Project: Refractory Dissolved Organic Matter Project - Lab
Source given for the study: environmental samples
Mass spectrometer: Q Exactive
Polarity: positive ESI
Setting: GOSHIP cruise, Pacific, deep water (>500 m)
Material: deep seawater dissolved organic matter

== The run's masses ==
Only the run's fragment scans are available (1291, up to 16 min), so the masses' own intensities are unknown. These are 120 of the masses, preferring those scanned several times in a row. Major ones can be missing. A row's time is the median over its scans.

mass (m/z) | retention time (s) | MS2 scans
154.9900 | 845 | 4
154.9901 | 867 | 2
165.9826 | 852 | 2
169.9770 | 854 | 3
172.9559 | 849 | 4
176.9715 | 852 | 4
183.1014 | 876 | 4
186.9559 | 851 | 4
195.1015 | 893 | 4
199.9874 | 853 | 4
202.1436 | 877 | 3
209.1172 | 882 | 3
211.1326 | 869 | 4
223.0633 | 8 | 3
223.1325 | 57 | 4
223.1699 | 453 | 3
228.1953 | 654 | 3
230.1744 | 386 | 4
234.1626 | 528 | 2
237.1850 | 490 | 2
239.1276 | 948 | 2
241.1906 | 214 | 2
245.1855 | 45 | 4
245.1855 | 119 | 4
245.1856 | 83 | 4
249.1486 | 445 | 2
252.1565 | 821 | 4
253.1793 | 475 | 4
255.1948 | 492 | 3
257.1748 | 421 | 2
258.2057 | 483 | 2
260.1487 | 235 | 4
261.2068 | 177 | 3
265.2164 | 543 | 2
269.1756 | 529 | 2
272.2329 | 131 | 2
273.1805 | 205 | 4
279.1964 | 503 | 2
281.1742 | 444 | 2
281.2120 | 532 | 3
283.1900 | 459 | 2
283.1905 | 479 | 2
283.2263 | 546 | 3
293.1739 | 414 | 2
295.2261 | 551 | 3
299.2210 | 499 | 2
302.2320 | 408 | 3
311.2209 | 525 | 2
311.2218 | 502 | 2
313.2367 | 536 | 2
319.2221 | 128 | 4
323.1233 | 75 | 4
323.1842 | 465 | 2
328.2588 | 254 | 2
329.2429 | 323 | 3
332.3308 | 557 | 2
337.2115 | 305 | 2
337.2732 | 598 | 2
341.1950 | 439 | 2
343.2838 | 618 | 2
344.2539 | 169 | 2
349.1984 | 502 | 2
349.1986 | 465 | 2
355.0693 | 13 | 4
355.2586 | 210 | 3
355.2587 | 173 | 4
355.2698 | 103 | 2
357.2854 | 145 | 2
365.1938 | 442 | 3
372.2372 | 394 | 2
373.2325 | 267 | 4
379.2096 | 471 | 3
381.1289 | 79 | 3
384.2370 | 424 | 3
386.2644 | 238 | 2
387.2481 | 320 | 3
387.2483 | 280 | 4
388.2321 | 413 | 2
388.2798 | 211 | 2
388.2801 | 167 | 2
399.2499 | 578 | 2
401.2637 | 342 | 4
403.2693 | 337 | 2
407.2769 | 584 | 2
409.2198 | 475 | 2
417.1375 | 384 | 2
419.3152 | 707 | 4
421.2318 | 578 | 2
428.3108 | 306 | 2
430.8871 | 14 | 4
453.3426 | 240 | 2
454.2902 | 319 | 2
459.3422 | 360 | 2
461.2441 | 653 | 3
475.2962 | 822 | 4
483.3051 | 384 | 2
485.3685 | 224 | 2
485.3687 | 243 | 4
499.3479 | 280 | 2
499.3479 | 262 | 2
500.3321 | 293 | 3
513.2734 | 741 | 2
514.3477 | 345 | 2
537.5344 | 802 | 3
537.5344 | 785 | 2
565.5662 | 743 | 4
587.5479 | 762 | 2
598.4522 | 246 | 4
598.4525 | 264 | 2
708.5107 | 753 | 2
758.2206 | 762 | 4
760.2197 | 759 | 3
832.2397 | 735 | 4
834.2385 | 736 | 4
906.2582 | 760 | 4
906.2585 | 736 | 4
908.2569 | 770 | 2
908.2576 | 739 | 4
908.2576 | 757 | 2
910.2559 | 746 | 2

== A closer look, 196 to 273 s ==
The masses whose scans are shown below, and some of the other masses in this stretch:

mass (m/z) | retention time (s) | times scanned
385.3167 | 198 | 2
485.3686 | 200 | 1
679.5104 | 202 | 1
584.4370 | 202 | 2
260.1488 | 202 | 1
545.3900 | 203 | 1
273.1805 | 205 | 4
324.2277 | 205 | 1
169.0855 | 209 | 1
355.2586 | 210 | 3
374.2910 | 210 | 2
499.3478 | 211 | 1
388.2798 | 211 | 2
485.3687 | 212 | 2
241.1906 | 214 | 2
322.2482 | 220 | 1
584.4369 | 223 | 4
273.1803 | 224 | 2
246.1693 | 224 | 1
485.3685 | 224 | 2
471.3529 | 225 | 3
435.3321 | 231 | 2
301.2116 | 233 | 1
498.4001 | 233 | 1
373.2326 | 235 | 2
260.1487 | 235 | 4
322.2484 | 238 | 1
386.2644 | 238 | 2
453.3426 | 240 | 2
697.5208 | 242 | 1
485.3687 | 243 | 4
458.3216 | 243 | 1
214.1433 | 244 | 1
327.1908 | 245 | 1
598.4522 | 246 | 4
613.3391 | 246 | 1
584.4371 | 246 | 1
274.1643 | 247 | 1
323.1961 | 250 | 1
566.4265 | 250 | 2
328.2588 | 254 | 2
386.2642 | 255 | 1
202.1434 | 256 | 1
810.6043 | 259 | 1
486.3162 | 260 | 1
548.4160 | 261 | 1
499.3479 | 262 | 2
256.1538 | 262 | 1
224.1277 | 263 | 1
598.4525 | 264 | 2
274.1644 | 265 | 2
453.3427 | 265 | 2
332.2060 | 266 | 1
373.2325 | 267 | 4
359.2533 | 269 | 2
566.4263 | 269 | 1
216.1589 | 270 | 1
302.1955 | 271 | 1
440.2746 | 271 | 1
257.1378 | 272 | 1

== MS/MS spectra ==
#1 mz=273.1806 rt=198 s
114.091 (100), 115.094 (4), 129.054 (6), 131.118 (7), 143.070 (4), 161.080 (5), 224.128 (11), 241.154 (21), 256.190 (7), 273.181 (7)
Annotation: C13H25N2O4+; most likely C13H24N2O4 as [M+H]+. No structure assigned. Confidence 0.99. Class: Fatty Acyls.
Assigned peaks:
  114.091 = C6H12NO+
  129.054 = C6H9O3+
  131.118 = C6H15N2O+
  143.070 = C7H11O3+
  161.080 = C7H13O4+
  224.128 = C12H18NO3+
  241.154 = C12H21N2O3+ loss of CH4O
  273.181 = C13H25N2O4+ (precursor)
Chance of each structure for C13H24N2O4 [M+H]+:
  NC(=O)CCCCCNC(=O)CCCCCC(=O)O (in silico) (0.07)
  COC(=O)CCCCC(=O)NCCCCCC(N)=O (in silico) (0.05)
  not listed (0.88)

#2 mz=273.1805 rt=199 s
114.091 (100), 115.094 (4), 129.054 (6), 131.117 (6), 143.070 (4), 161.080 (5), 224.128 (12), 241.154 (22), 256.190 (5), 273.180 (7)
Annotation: C13H25N2O4+; most likely C13H24N2O4 as [M+H]+. No structure assigned. Confidence 0.99. Class: Fatty Acyls.
Assigned peaks:
  114.091 = C6H12NO+
  129.054 = C6H9O3+
  131.117 = C6H15N2O+
  143.070 = C7H11O3+
  161.080 = C7H13O4+
  224.128 = C12H18NO3+
  241.154 = C12H21N2O3+ loss of CH4O
  273.180 = C13H25N2O4+ (precursor)
Chance of each structure for C13H24N2O4 [M+H]+:
  NC(=O)CCCCCNC(=O)CCCCCC(=O)O (in silico) (0.07)
  COC(=O)CCCCC(=O)NCCCCCC(N)=O (in silico) (0.05)
  not listed (0.88)

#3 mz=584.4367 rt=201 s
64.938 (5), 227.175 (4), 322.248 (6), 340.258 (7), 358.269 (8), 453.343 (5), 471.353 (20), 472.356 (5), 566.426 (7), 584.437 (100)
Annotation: Likely NCCCCCC(=O)NCCCCCC(=O)NCCCCCC(=O)NCCCCCC(=O)NCCCCCC(=O)O (C30H57N5O6, [M+H]+). Confidence 0.74.
Assigned peaks:
  227.175 = C12H23N2O2+ from *C(=O)CCCCCNC(=O)CCCCCN
  322.248 = C18H32N3O2+
  340.258 = C18H34N3O3+ from *C(=O)CCCCCNC(=O)CCCCCNC(=O)CCCCCN
  358.269 = C18H36N3O4+ from *NCCCCCC(=O)NCCCCCC(=O)NCCCCCC(=O)O
  453.343 = C24H45N4O4+ from *C(=O)CCCCCNC(=O)CCCCCNC(=O)CCCCCNC(=O)CCCCCN
  471.353 = C24H47N4O5+ from *NCCCCCC(=O)NCCCCCC(=O)NCCCCCC(=O)NCCCCCC(=O)O
  566.426 = C30H56N5O5+ loss of H2O
  584.437 = C30H58N5O6+ (precursor)
Chance of each structure for C30H57N5O6 [M+H]+:
  NCCCCCC(=O)NCCCCCC(=O)NCCCCCC(=O)NCCCCCC(=O)NCCCCCC(=O)O (0.74)
  not listed (0.26)

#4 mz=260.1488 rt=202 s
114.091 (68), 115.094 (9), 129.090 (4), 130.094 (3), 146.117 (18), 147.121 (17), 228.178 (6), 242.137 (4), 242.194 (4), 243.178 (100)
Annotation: Ion formula probably C12H22NO5+.

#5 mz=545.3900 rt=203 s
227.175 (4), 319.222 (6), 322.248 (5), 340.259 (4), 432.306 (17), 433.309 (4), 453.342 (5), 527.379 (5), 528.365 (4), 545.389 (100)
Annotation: Precursor loses H2O to 527.379. Candidate ion formulas, none certain: C27H53N4O7+, score 0.90; C30H54N2NaO5+, score 0.09. If C27H53N4O7+: fragment formulas: 527.379 C27H51N4O6+, 453.342 C24H45N4O4+, 432.306 C21H42N3O6+, 340.259 C18H34N3O3+, 322.248 C18H32N3O2+, 319.222 C15H31N2O5+, 227.175 C12H23N2O2+.

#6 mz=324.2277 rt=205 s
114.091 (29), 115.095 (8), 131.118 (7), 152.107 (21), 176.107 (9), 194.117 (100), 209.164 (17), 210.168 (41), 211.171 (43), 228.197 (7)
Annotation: Low-mass fragments fit 152.107 C9H14NO+, 131.118 C6H15N2O+, 114.091 C6H12NO+.

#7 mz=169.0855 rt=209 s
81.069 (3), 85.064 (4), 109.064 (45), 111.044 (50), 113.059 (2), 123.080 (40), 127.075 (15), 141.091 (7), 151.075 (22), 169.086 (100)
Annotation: C9H13O3+; most likely C9H12O3 as [M+H]+. No structure assigned. Confidence 0.94.
Assigned peaks:
  81.069 = C6H9+ loss of C3H4O3
  85.064 = C5H9O+ loss of C4H4O2
  109.064 = C7H9O+ loss of C2H4O2
  111.044 = C6H7O2+ loss of C3H6O
  113.059 = C6H9O2+ loss of C3H4O
  123.080 = C8H11O+ loss of CH2O2
  127.075 = C7H11O2+ loss of C2H2O
  141.091 = C8H13O2+ loss of CO
  151.075 = C9H11O2+ loss of H2O
  169.086 = C9H13O3+ (precursor)
Chance of each structure for C9H12O3 [M+H]+:
  3-methyl-2-(3-oxobutyl)-2H-furan-5-one, CC(=O)CCC1OC(=O)C=C1C (0.40)
  3,5-dimethyl-5-(2-oxopropyl)furan-2-one, CC(=O)CC1(C)C=C(C)C(=O)O1 (0.10)
  CC(=O)CCC1=C(C)COC1=O (in silico) (0.05)
  not listed (0.45)

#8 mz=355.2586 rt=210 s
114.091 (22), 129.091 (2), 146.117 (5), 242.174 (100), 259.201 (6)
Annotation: The ion is C19H35N2O4+. Confidence 0.93.
Assigned peaks:
  114.091 = C6H12NO+
  146.117 = C7H16NO2+
  242.174 = C13H24NO3+
  259.201 = C13H27N2O3+ loss of C6H8O

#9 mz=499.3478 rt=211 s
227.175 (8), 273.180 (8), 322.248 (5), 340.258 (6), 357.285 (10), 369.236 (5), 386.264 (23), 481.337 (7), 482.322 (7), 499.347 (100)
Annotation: C25H47N4O6+; most likely C25H46N4O6 as [M+H]+. No structure assigned. Confidence 0.86. Class: Carboxylic acids and derivatives.
Assigned peaks:
  227.175 = C12H23N2O2+
  273.180 = C13H25N2O4+
  322.248 = C18H32N3O2+
  340.258 = C18H34N3O3+
  357.285 = C18H37N4O3+
  369.236 = C19H33N2O5+
  386.264 = C19H36N3O5+
  481.337 = C25H45N4O5+ loss of H2O
  482.322 = C25H44N3O6+ loss of NH3
  499.347 = C25H47N4O6+ (precursor)

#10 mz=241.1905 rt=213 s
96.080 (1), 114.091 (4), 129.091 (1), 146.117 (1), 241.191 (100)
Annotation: The ion is C13H25N2O2+. Confidence 0.97.
Assigned peaks:
  96.080 = C6H10N+
  114.091 = C6H12NO+
  129.091 = C7H13O2+
  146.117 = C7H16NO2+ loss of C6H9N
  241.191 = C13H25N2O2+ (precursor)

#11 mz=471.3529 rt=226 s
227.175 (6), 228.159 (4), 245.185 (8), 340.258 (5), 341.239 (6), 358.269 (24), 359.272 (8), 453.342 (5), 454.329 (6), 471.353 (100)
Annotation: [M+H]+ of C24H46N4O5; best candidate, uncertain: NCCCCCC(=O)NCCCCCC(=O)NCCCCCC(=O)NCCCCCC(=O)O. Confidence 0.67.
Assigned peaks:
  227.175 = C12H23N2O2+
  228.159 = C12H22NO3+
  245.185 = C12H25N2O3+
  340.258 = C18H34N3O3+
  358.269 = C18H36N3O4+
  453.342 = C24H45N4O4+ loss of H2O
  471.353 = C24H47N4O5+ (precursor)
Chance of each structure for C24H46N4O5 [M+H]+:
  NCCCCCC(=O)NCCCCCC(=O)NCCCCCC(=O)NCCCCCC(=O)O (0.67)
  not listed (0.33)

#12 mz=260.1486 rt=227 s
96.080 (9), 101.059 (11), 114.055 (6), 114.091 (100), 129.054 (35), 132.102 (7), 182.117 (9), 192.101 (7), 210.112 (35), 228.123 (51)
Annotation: C12H22NO5+; most likely C12H21NO5 as [M+H]+. No structure assigned. Confidence 0.98. Class: Fatty Acyls.
Assigned peaks:
  96.080 = C6H10N+
  101.059 = C5H9O2+
  114.055 = C5H8NO2+
  114.091 = C6H12NO+
  129.054 = C6H9O3+
  132.102 = C6H14NO2+
  182.117 = C10H16NO2+ loss of C2H6O3
  192.101 = C11H14NO2+
  210.112 = C11H16NO3+
  228.123 = C11H18NO4+ loss of CH4O

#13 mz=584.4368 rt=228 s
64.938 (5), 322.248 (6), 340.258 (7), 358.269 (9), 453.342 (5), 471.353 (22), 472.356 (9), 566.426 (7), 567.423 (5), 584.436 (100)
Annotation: Likely NCCCCCC(=O)NCCCCCC(=O)NCCCCCC(=O)NCCCCCC(=O)NCCCCCC(=O)O (C30H57N5O6, [M+H]+). Confidence 0.74.
Assigned peaks:
  322.248 = C18H32N3O2+
  340.258 = C18H34N3O3+ from *C(=O)CCCCCNC(=O)CCCCCNC(=O)CCCCCN
  358.269 = C18H36N3O4+ from *NCCCCCC(=O)NCCCCCC(=O)NCCCCCC(=O)O
  453.342 = C24H45N4O4+ from *C(=O)CCCCCNC(=O)CCCCCNC(=O)CCCCCNC(=O)CCCCCN
  471.353 = C24H47N4O5+ from *NCCCCCC(=O)NCCCCCC(=O)NCCCCCC(=O)NCCCCCC(=O)O
  566.426 = C30H56N5O5+ loss of H2O
  584.436 = C30H58N5O6+ (precursor)
Chance of each structure for C30H57N5O6 [M+H]+:
  NCCCCCC(=O)NCCCCCC(=O)NCCCCCC(=O)NCCCCCC(=O)NCCCCCC(=O)O (0.74)
  not listed (0.26)

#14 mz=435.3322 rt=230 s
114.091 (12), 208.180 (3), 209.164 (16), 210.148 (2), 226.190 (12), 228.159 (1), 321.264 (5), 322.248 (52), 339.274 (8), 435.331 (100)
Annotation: Ion formula probably C24H43N4O3+. Confidence 0.57.
Assigned peaks:
  114.091 = C6H12NO+
  208.180 = C12H22N3+
  209.164 = C12H21N2O+
  226.190 = C12H24N3O+
  321.264 = C18H33N4O+
  322.248 = C18H32N3O2+
  339.274 = C18H35N4O2+ loss of C6H8O
  435.331 = C24H43N4O3+ (precursor)

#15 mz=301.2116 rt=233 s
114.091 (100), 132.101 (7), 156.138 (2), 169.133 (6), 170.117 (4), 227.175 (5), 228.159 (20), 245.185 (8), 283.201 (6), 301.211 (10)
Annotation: C15H29N2O4+; most likely C15H28N2O4 as [M+H]+. No structure assigned. Confidence 0.97. Class: Fatty Acyls.
Assigned peaks:
  114.091 = C6H12NO+
  132.101 = C6H14NO2+
  169.133 = C9H17N2O+
  227.175 = C12H23N2O2+ loss of C3H6O2
  228.159 = C12H22NO3+ loss of C3H7NO
  245.185 = C12H25N2O3+ loss of C3H4O
  283.201 = C15H27N2O3+ loss of H2O
  301.211 = C15H29N2O4+ (precursor)
Chance of each structure for C15H28N2O4 [M+H]+:
  CCC(=O)NCCCCCC(=O)NCCCCCC(=O)O (in silico) (0.22)
  not listed (0.78)

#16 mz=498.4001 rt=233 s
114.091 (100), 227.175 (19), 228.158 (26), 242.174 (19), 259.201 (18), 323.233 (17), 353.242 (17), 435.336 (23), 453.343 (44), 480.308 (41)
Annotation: Low-mass fragments fit 114.091 C6H12NO+.

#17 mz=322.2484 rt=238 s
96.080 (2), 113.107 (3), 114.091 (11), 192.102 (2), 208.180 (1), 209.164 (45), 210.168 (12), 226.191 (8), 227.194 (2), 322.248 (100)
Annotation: Ion formula probably C18H32N3O2+. Confidence 0.83.
Assigned peaks:
  96.080 = C6H10N+
  113.107 = C6H13N2+
  114.091 = C6H12NO+
  192.102 = C11H14NO2+
  209.164 = C12H21N2O+
  226.191 = C12H24N3O+ loss of C6H8O
  322.248 = C18H32N3O2+ (precursor)

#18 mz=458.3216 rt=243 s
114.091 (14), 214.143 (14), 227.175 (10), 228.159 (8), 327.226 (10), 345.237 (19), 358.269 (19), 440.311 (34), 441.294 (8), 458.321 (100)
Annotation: C23H44N3O6+; most likely C23H43N3O6 as [M+H]+. No structure assigned. Confidence 0.91.
Assigned peaks:
  114.091 = C6H12NO+
  214.143 = C11H20NO3+
  227.175 = C12H23N2O2+
  228.159 = C12H22NO3+
  327.226 = C17H31N2O4+
  345.237 = C17H33N2O5+
  358.269 = C18H36N3O4+
  440.311 = C23H42N3O5+ loss of H2O
  441.294 = C23H41N2O6+ loss of NH3
  458.321 = C23H44N3O6+ (precursor)

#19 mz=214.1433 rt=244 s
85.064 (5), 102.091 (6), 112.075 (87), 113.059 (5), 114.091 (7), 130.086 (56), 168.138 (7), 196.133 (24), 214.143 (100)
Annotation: The ion is C11H20NO3+. Confidence 1.00.
Assigned peaks:
  85.064 = C5H9O+
  102.091 = C5H12NO+
  112.075 = C6H10NO+
  113.059 = C6H9O2+
  114.091 = C6H12NO+
  130.086 = C6H12NO2+ loss of C5H8O
  168.138 = C10H18NO+ loss of CH2O2
  196.133 = C11H18NO2+ loss of H2O
  214.143 = C11H20NO3+ (precursor)

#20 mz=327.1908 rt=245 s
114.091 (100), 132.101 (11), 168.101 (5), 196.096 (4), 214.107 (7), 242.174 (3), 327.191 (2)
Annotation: Ion formula probably C16H27N2O5+. Confidence 0.75.
Assigned peaks:
  114.091 = C6H12NO+
  132.101 = C6H14NO2+
  168.101 = C9H14NO2+
  196.096 = C10H14NO3+
  214.107 = C10H16NO4+
  327.191 = C16H27N2O5+ (precursor)

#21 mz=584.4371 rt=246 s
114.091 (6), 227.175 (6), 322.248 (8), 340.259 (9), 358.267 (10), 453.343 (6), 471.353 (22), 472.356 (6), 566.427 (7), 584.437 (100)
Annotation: Likely NCCCCCC(=O)NCCCCCC(=O)NCCCCCC(=O)NCCCCCC(=O)NCCCCCC(=O)O (C30H57N5O6, [M+H]+). Confidence 0.73.
Assigned peaks:
  114.091 = C6H12NO+ from *C(=O)CCCCCN
  227.175 = C12H23N2O2+ from *C(=O)CCCCCNC(=O)CCCCCN
  322.248 = C18H32N3O2+
  340.259 = C18H34N3O3+ from *C(=O)CCCCCNC(=O)CCCCCNC(=O)CCCCCN
  358.267 = C18H36N3O4+ from *NCCCCCC(=O)NCCCCCC(=O)NCCCCCC(=O)O
  471.353 = C24H47N4O5+ from *NCCCCCC(=O)NCCCCCC(=O)NCCCCCC(=O)NCCCCCC(=O)O
  566.427 = C30H56N5O5+ loss of H2O
  584.437 = C30H58N5O6+ (precursor)
Chance of each structure for C30H57N5O6 [M+H]+:
  NCCCCCC(=O)NCCCCCC(=O)NCCCCCC(=O)NCCCCCC(=O)NCCCCCC(=O)O (0.73)
  not listed (0.27)

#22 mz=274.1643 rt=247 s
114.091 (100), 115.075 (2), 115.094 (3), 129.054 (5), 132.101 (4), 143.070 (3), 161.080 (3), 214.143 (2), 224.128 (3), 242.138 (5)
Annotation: C13H24NO5+; most likely C13H23NO5 as [M+H]+. No structure assigned. Confidence 0.98.
Assigned peaks:
  114.091 = C6H12NO+
  129.054 = C6H9O3+
  132.101 = C6H14NO2+
  242.138 = C12H20NO4+ loss of CH4O
Chance of each structure for C13H23NO5 [M+H]+:
  O=C(O)CCCCCNC(=O)CCCCCC(=O)O (in silico) (0.12)
  6-[(6-methoxy-6-oxohexyl)amino]-6-oxohexanoic acid, COC(=O)CCCCCNC(=O)CCCCC(=O)O (0.08)
  NCCCCCC(=O)OC(=O)CCCCCC(=O)O (in silico) (0.03)
  not listed (0.77)

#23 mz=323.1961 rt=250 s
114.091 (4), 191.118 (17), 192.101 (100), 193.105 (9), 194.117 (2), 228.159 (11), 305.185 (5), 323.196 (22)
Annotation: C17H27N2O4+; most likely C17H26N2O4 as [M+H]+. No structure assigned. Confidence 0.84.
Assigned peaks:
  114.091 = C6H12NO+
  191.118 = C11H15N2O+
  192.101 = C11H14NO2+
  228.159 = C12H22NO3+ loss of C5H5NO
  305.185 = C17H25N2O3+ loss of H2O
  323.196 = C17H27N2O4+ (precursor)

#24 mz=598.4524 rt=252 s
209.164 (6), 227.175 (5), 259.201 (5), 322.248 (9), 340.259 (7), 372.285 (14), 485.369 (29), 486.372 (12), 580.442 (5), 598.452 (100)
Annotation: C31H60N5O6+; most likely C31H59N5O6 as [M+H]+. No structure assigned. Confidence 0.85.
Assigned peaks:
  209.164 = C12H21N2O+
  227.175 = C12H23N2O2+
  259.201 = C13H27N2O3+
  322.248 = C18H32N3O2+
  340.259 = C18H34N3O3+
  372.285 = C19H38N3O4+
  485.369 = C25H49N4O5+
  580.442 = C31H58N5O5+ loss of H2O
  598.452 = C31H60N5O6+ (precursor)
Chance of each structure for C31H59N5O6 [M+H]+:
  COC(=O)CCCCCNC(=O)CCCCCNC(=O)CCCCCNC(=O)CCCCCNC(=O)CCCCCN (in silico) (0.14)
  not listed (0.86)

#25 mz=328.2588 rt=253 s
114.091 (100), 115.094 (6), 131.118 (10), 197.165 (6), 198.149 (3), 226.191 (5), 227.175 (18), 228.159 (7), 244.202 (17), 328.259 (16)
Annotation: C17H34N3O3+; most likely C17H33N3O3 as [M+H]+. No structure assigned. Confidence 0.93. Class: Fatty Acyls.
Assigned peaks:
  114.091 = C6H12NO+
  131.118 = C6H15N2O+
  197.165 = C11H21N2O+
  226.191 = C12H24N3O+
  227.175 = C12H23N2O2+
  228.159 = C12H22NO3+
  244.202 = C12H26N3O2+ loss of C5H8O
  328.259 = C17H34N3O3+ (precursor)
Chance of each structure for C17H33N3O3 [M+H]+:
  CCCCC(=O)NCCCCCC(=O)NCCCCCC(N)=O (in silico) (0.15)
  not listed (0.85)

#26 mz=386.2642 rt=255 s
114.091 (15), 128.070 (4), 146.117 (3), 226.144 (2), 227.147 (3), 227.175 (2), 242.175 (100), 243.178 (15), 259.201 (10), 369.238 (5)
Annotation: C19H36N3O5+; most likely C19H35N3O5 as [M+H]+. No structure assigned. Confidence 0.80. Class: Fatty Acyls.
Assigned peaks:
  114.091 = C6H12NO+
  128.070 = C6H10NO2+
  242.175 = C13H24NO3+
  259.201 = C13H27N2O3+
  369.238 = C19H33N2O5+ loss of NH3
Chance of each structure for C19H35N3O5 [M+H]+:
  COC(=O)CCCCCNC(=O)CCCCCNC(=O)CCCCC(N)=O (in silico) (0.11)
  not listed (0.89)

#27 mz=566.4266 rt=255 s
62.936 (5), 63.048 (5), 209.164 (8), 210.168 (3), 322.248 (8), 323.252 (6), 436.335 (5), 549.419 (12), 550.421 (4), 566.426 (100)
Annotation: Ion formula probably C30H56N5O5+. A better scan would help confirm this.

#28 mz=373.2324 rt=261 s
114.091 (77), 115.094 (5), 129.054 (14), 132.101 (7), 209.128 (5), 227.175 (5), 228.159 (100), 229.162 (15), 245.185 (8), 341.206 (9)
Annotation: C18H33N2O6+; most likely C18H32N2O6 as [M+H]+. No structure assigned. Confidence 0.97.
Assigned peaks:
  114.091 = C6H12NO+
  129.054 = C6H9O3+
  132.101 = C6H14NO2+
  209.128 = C11H17N2O2+
  227.175 = C12H23N2O2+
  228.159 = C12H22NO3+
  245.185 = C12H25N2O3+
  341.206 = C17H29N2O5+ loss of CH4O
Chance of each structure for C18H32N2O6 [M+H]+:
  O=C(O)CCCCCNC(=O)CCCCCNC(=O)CCCCC(=O)O (in silico) (0.16)
  O=C(O)CCCCCNC(=O)CCCCC(=O)NCCCCCC(=O)O (0.05)
  not listed (0.79)

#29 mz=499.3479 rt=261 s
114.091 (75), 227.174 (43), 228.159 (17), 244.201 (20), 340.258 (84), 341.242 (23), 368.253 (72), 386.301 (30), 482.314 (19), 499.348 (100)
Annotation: C25H47N4O6+; most likely C25H46N4O6 as [M+H]+. No structure assigned. Confidence 0.94. Class: Fatty Acyls.
Assigned peaks:
  114.091 = C6H12NO+
  227.174 = C12H23N2O2+
  228.159 = C12H22NO3+
  244.201 = C12H26N3O2+
  340.258 = C18H34N3O3+
  341.242 = C18H33N2O4+
  368.253 = C19H34N3O4+
  386.301 = C20H40N3O4+
  499.348 = C25H47N4O6+ (precursor)
Chance of each structure for C25H46N4O6 [M+H]+:
  COC(=O)CCCCC(=O)NCCCCCC(=O)NCCCCCC(=O)NCCCCCC(N)=O (in silico) (0.14)
  not listed (0.86)

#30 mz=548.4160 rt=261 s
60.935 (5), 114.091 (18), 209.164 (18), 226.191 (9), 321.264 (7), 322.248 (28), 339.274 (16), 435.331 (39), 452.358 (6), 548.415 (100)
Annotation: Ion formula probably C30H54N5O4+. Confidence 0.57.
Assigned peaks:
  114.091 = C6H12NO+
  209.164 = C12H21N2O+
  226.191 = C12H24N3O+
  321.264 = C18H33N4O+
  322.248 = C18H32N3O2+
  339.274 = C18H35N4O2+
  435.331 = C24H43N4O3+
  452.358 = C24H46N5O3+ loss of C6H8O
  548.415 = C30H54N5O4+ (precursor)

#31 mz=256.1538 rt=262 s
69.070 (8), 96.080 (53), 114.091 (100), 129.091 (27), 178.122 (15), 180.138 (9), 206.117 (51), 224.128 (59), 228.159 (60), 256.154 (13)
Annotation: The ion is C13H22NO4+. Confidence 1.00. Class: Fatty Acyls.
Assigned peaks:
  69.070 = C5H9+
  96.080 = C6H10N+
  114.091 = C6H12NO+
  129.091 = C7H13O2+
  178.122 = C11H16NO+ loss of C2H6O3
  180.138 = C11H18NO+ loss of C2H4O3
  206.117 = C12H16NO2+
  224.128 = C12H18NO3+ loss of CH4O
  228.159 = C12H22NO3+ loss of CO
  256.154 = C13H22NO4+ (precursor)

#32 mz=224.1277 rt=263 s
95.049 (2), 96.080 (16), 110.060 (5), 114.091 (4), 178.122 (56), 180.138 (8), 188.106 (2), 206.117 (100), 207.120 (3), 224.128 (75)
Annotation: The ion is C12H18NO3+. Confidence 1.00.
Assigned peaks:
  96.080 = C6H10N+
  110.060 = C6H8NO+
  114.091 = C6H12NO+
  178.122 = C11H16NO+ loss of CH2O2
  180.138 = C11H18NO+ loss of CO2
  206.117 = C12H16NO2+ loss of H2O
  224.128 = C12H18NO3+ (precursor)

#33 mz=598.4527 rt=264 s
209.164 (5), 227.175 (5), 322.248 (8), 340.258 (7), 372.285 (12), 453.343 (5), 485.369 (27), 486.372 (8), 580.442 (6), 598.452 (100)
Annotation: C31H60N5O6+; most likely C31H59N5O6 as [M+H]+. No structure assigned. Confidence 0.85.
Assigned peaks:
  209.164 = C12H21N2O+
  227.175 = C12H23N2O2+
  322.248 = C18H32N3O2+
  340.258 = C18H34N3O3+
  372.285 = C19H38N3O4+
  453.343 = C24H45N4O4+
  485.369 = C25H49N4O5+
  580.442 = C31H58N5O5+ loss of H2O
  598.452 = C31H60N5O6+ (precursor)
Chance of each structure for C31H59N5O6 [M+H]+:
  COC(=O)CCCCCNC(=O)CCCCCNC(=O)CCCCCNC(=O)CCCCCNC(=O)CCCCCN (in silico) (0.14)
  not listed (0.86)

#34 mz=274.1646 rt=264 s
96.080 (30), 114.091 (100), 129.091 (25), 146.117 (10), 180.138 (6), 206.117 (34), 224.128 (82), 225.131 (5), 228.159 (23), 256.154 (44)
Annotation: [M+H]+ of C13H23NO5; best candidate, uncertain: 6-[(6-methoxy-6-oxohexyl)amino]-6-oxohexanoic acid, COC(=O)CCCCCNC(=O)CCCCC(=O)O. Confidence 0.67. Class: Fatty Acyls.
Assigned peaks:
  96.080 = C6H10N+
  114.091 = C6H12NO+
  129.091 = C7H13O2+
  146.117 = C7H16NO2+
  180.138 = C11H18NO+ loss of C2H6O4
  206.117 = C12H16NO2+
  224.128 = C12H18NO3+
  228.159 = C12H22NO3+ loss of CH2O2
  256.154 = C13H22NO4+ loss of H2O
Chance of each structure for C13H23NO5 [M+H]+:
  6-[(6-methoxy-6-oxohexyl)amino]-6-oxohexanoic acid, COC(=O)CCCCCNC(=O)CCCCC(=O)O (0.67)
  not listed (0.33)

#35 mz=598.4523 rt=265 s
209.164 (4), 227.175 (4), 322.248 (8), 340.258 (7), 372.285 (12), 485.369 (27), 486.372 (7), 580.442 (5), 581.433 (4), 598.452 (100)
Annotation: C31H60N5O6+; most likely C31H59N5O6 as [M+H]+. No structure assigned. Confidence 0.85.
Assigned peaks:
  209.164 = C12H21N2O+
  227.175 = C12H23N2O2+
  322.248 = C18H32N3O2+
  340.258 = C18H34N3O3+
  372.285 = C19H38N3O4+
  485.369 = C25H49N4O5+
  580.442 = C31H58N5O5+ loss of H2O
  598.452 = C31H60N5O6+ (precursor)
Chance of each structure for C31H59N5O6 [M+H]+:
  COC(=O)CCCCCNC(=O)CCCCCNC(=O)CCCCCNC(=O)CCCCCNC(=O)CCCCCN (in silico) (0.14)
  not listed (0.86)

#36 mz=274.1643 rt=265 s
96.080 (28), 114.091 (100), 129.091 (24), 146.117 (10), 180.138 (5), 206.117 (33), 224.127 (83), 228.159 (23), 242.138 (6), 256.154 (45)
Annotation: [M+H]+ of C13H23NO5; best candidate, uncertain: 6-[(6-methoxy-6-oxohexyl)amino]-6-oxohexanoic acid, COC(=O)CCCCCNC(=O)CCCCC(=O)O. Confidence 0.67. Class: Fatty Acyls.
Assigned peaks:
  96.080 = C6H10N+
  114.091 = C6H12NO+
  129.091 = C7H13O2+
  146.117 = C7H16NO2+
  180.138 = C11H18NO+ loss of C2H6O4
  206.117 = C12H16NO2+
  224.127 = C12H18NO3+
  228.159 = C12H22NO3+ loss of CH2O2
  242.138 = C12H20NO4+ loss of CH4O
  256.154 = C13H22NO4+ loss of H2O
Chance of each structure for C13H23NO5 [M+H]+:
  6-[(6-methoxy-6-oxohexyl)amino]-6-oxohexanoic acid, COC(=O)CCCCCNC(=O)CCCCC(=O)O (0.67)
  not listed (0.33)

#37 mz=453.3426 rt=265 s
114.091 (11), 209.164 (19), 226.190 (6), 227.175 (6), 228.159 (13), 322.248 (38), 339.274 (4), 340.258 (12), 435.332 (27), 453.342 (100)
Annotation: The ion is C24H45N4O4+. Confidence 0.98.
Assigned peaks:
  114.091 = C6H12NO+
  209.164 = C12H21N2O+
  226.190 = C12H24N3O+
  227.175 = C12H23N2O2+
  228.159 = C12H22NO3+
  322.248 = C18H32N3O2+
  339.274 = C18H35N4O2+
  340.258 = C18H34N3O3+
  435.332 = C24H43N4O3+ loss of H2O
  453.342 = C24H45N4O4+ (precursor)

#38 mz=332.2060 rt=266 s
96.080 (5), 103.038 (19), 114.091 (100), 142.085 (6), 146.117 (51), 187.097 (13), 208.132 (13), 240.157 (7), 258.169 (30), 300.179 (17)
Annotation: C16H30NO6+; most likely C16H29NO6 as [M+H]+. No structure assigned. Confidence 0.84.
Assigned peaks:
  96.080 = C6H10N+
  103.038 = C4H7O3+
  114.091 = C6H12NO+
  142.085 = C7H12NO2+
  146.117 = C7H16NO2+
  240.157 = C13H22NO3+ loss of C3H8O3
  258.169 = C13H24NO4+ loss of C3H6O2
  300.179 = C15H26NO5+ loss of CH4O

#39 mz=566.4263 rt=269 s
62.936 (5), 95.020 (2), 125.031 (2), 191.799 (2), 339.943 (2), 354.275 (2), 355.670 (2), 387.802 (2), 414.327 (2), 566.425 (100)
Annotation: Ion formula probably C30H56N5O5+. A better scan would help confirm this.

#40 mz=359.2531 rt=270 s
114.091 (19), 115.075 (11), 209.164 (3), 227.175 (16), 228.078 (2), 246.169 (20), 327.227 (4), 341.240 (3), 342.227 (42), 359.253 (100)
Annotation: C18H35N2O5+; most likely C18H34N2O5 as [M+H]+. No structure assigned. Confidence 0.96. Class: Fatty Acyls.
Assigned peaks:
  114.091 = C6H12NO+
  115.075 = C6H11O2+
  209.164 = C12H21N2O+
  227.175 = C12H23N2O2+
  246.169 = C12H24NO4+
  327.227 = C17H31N2O4+ loss of CH4O
  342.227 = C18H32NO5+ loss of NH3
  359.253 = C18H35N2O5+ (precursor)

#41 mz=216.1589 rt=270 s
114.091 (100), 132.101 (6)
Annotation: C11H22NO3+; most likely C11H21NO3 as [M+H]+. No structure assigned. Confidence 0.99. Class: Fatty Acyls.
Assigned peaks:
  114.091 = C6H12NO+
  132.101 = C6H14NO2+ loss of C5H8O
Chance of each structure for C11H21NO3 [M+H]+:
  6-(3-methylbutanoylamino)hexanoic acid, CC(C)CC(=O)NCCCCCC(=O)O (0.07)
  6-(pentanoylamino)hexanoic acid, CCCCC(=O)NCCCCCC(=O)O (0.05)
  4-methyl-5-(2-methylbutanoylamino)pentanoic acid, CCC(C)C(=O)NCC(C)CCC(=O)O (0.03)
  not listed (0.85)

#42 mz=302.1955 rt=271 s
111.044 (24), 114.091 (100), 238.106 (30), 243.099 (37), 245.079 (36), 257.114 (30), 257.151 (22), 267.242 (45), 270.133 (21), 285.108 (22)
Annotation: Ion formula probably C15H28NO5+.

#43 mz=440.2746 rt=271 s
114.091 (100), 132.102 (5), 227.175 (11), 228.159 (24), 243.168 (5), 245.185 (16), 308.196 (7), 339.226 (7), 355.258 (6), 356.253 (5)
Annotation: Candidate ion formulas, none certain: C22H38N3O6+, score 0.90. If right, neutral C22H37N3O6, [M+H]+. If C22H38N3O6+: fragment formulas: 356.253 C18H34N3O4+, 355.258 C19H35N2O4+, 339.226 C18H31N2O4+, 308.196 C16H26N3O3+, 245.185 C12H25N2O3+, 228.159 C12H22NO3+, 227.175 C12H23N2O2+, 132.102 C6H14NO2+, 114.091 C6H12NO+.

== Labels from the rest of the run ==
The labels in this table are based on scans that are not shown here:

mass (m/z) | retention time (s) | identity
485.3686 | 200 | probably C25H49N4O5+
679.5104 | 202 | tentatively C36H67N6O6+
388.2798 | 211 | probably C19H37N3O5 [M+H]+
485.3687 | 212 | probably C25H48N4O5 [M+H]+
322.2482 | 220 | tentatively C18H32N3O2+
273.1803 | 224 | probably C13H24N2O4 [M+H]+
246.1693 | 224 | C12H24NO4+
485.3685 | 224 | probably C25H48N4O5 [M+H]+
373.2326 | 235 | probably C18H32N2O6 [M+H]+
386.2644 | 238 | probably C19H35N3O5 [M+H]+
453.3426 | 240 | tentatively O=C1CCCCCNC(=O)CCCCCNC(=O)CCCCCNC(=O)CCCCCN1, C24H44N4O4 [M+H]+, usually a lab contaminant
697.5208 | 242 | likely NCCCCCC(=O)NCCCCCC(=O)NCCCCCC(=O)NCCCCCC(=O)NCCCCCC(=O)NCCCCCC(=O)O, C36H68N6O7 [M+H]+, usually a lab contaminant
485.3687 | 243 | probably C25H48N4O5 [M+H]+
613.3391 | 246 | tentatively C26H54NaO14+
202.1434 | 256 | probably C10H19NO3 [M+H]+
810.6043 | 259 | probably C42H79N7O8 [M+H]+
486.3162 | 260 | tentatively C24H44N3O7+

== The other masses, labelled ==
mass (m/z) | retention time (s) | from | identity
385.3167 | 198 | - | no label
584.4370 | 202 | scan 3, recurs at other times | likely NCCCCCC(=O)NCCCCCC(=O)NCCCCCC(=O)NCCCCCC(=O)NCCCCCC(=O)O, C30H57N5O6 [M+H]+, usually a lab contaminant (perhaps background, or a peak's tail)
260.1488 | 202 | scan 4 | tentatively C12H22NO5+
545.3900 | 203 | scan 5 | no label
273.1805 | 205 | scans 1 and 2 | probably C13H24N2O4 [M+H]+
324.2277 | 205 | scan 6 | no label
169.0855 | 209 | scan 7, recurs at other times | probably C9H12O3 [M+H]+ (perhaps background, or a peak's tail)
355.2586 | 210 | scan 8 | C19H35N2O4+
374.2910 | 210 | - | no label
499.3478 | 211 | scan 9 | probably C25H46N4O6 [M+H]+
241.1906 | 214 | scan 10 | C13H25N2O2+
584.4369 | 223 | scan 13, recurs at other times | likely NCCCCCC(=O)NCCCCCC(=O)NCCCCCC(=O)NCCCCCC(=O)NCCCCCC(=O)O, C30H57N5O6 [M+H]+, usually a lab contaminant (perhaps background, or a peak's tail)
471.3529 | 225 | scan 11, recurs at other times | tentatively NCCCCCC(=O)NCCCCCC(=O)NCCCCCC(=O)NCCCCCC(=O)O, C24H46N4O5 [M+H]+, usually a lab contaminant (perhaps background, or a peak's tail)
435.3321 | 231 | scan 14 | tentatively C24H43N4O3+
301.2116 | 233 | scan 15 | probably C15H28N2O4 [M+H]+
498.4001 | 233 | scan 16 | no label
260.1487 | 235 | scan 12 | probably C12H21NO5 [M+H]+
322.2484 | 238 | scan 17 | tentatively C18H32N3O2+
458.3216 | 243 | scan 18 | probably C23H43N3O6 [M+H]+
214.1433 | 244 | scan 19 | C11H20NO3+
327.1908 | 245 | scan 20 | tentatively C16H27N2O5+
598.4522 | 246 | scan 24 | probably C31H59N5O6 [M+H]+
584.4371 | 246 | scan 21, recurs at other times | likely NCCCCCC(=O)NCCCCCC(=O)NCCCCCC(=O)NCCCCCC(=O)NCCCCCC(=O)O, C30H57N5O6 [M+H]+, usually a lab contaminant (perhaps background, or a peak's tail)
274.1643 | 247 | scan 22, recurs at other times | probably C13H23NO5 [M+H]+ (perhaps background, or a peak's tail)
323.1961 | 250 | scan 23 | probably C17H26N2O4 [M+H]+
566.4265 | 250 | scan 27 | tentatively C30H56N5O5+
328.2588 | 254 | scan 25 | probably C17H33N3O3 [M+H]+
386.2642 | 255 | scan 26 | probably C19H35N3O5 [M+H]+
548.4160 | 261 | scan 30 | tentatively C30H54N5O4+
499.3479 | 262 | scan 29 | probably C25H46N4O6 [M+H]+
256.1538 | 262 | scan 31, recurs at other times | C13H22NO4+ (perhaps background, or a peak's tail)
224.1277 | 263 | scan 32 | C12H18NO3+
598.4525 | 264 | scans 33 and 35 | probably C31H59N5O6 [M+H]+
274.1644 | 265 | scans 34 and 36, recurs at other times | tentatively 6-[(6-methoxy-6-oxohexyl)amino]-6-oxohexanoic acid, C13H23NO5 [M+H]+, usually a lab contaminant (perhaps background, or a peak's tail)
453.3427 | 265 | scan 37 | C24H45N4O4+
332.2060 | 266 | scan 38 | probably C16H29NO6 [M+H]+
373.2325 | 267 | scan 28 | probably C18H32N2O6 [M+H]+
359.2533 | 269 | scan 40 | probably C18H34N2O5 [M+H]+
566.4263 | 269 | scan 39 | tentatively C30H56N5O5+
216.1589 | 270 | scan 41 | probably C11H21NO3 [M+H]+
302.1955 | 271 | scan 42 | tentatively C15H28NO5+
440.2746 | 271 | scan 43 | no label
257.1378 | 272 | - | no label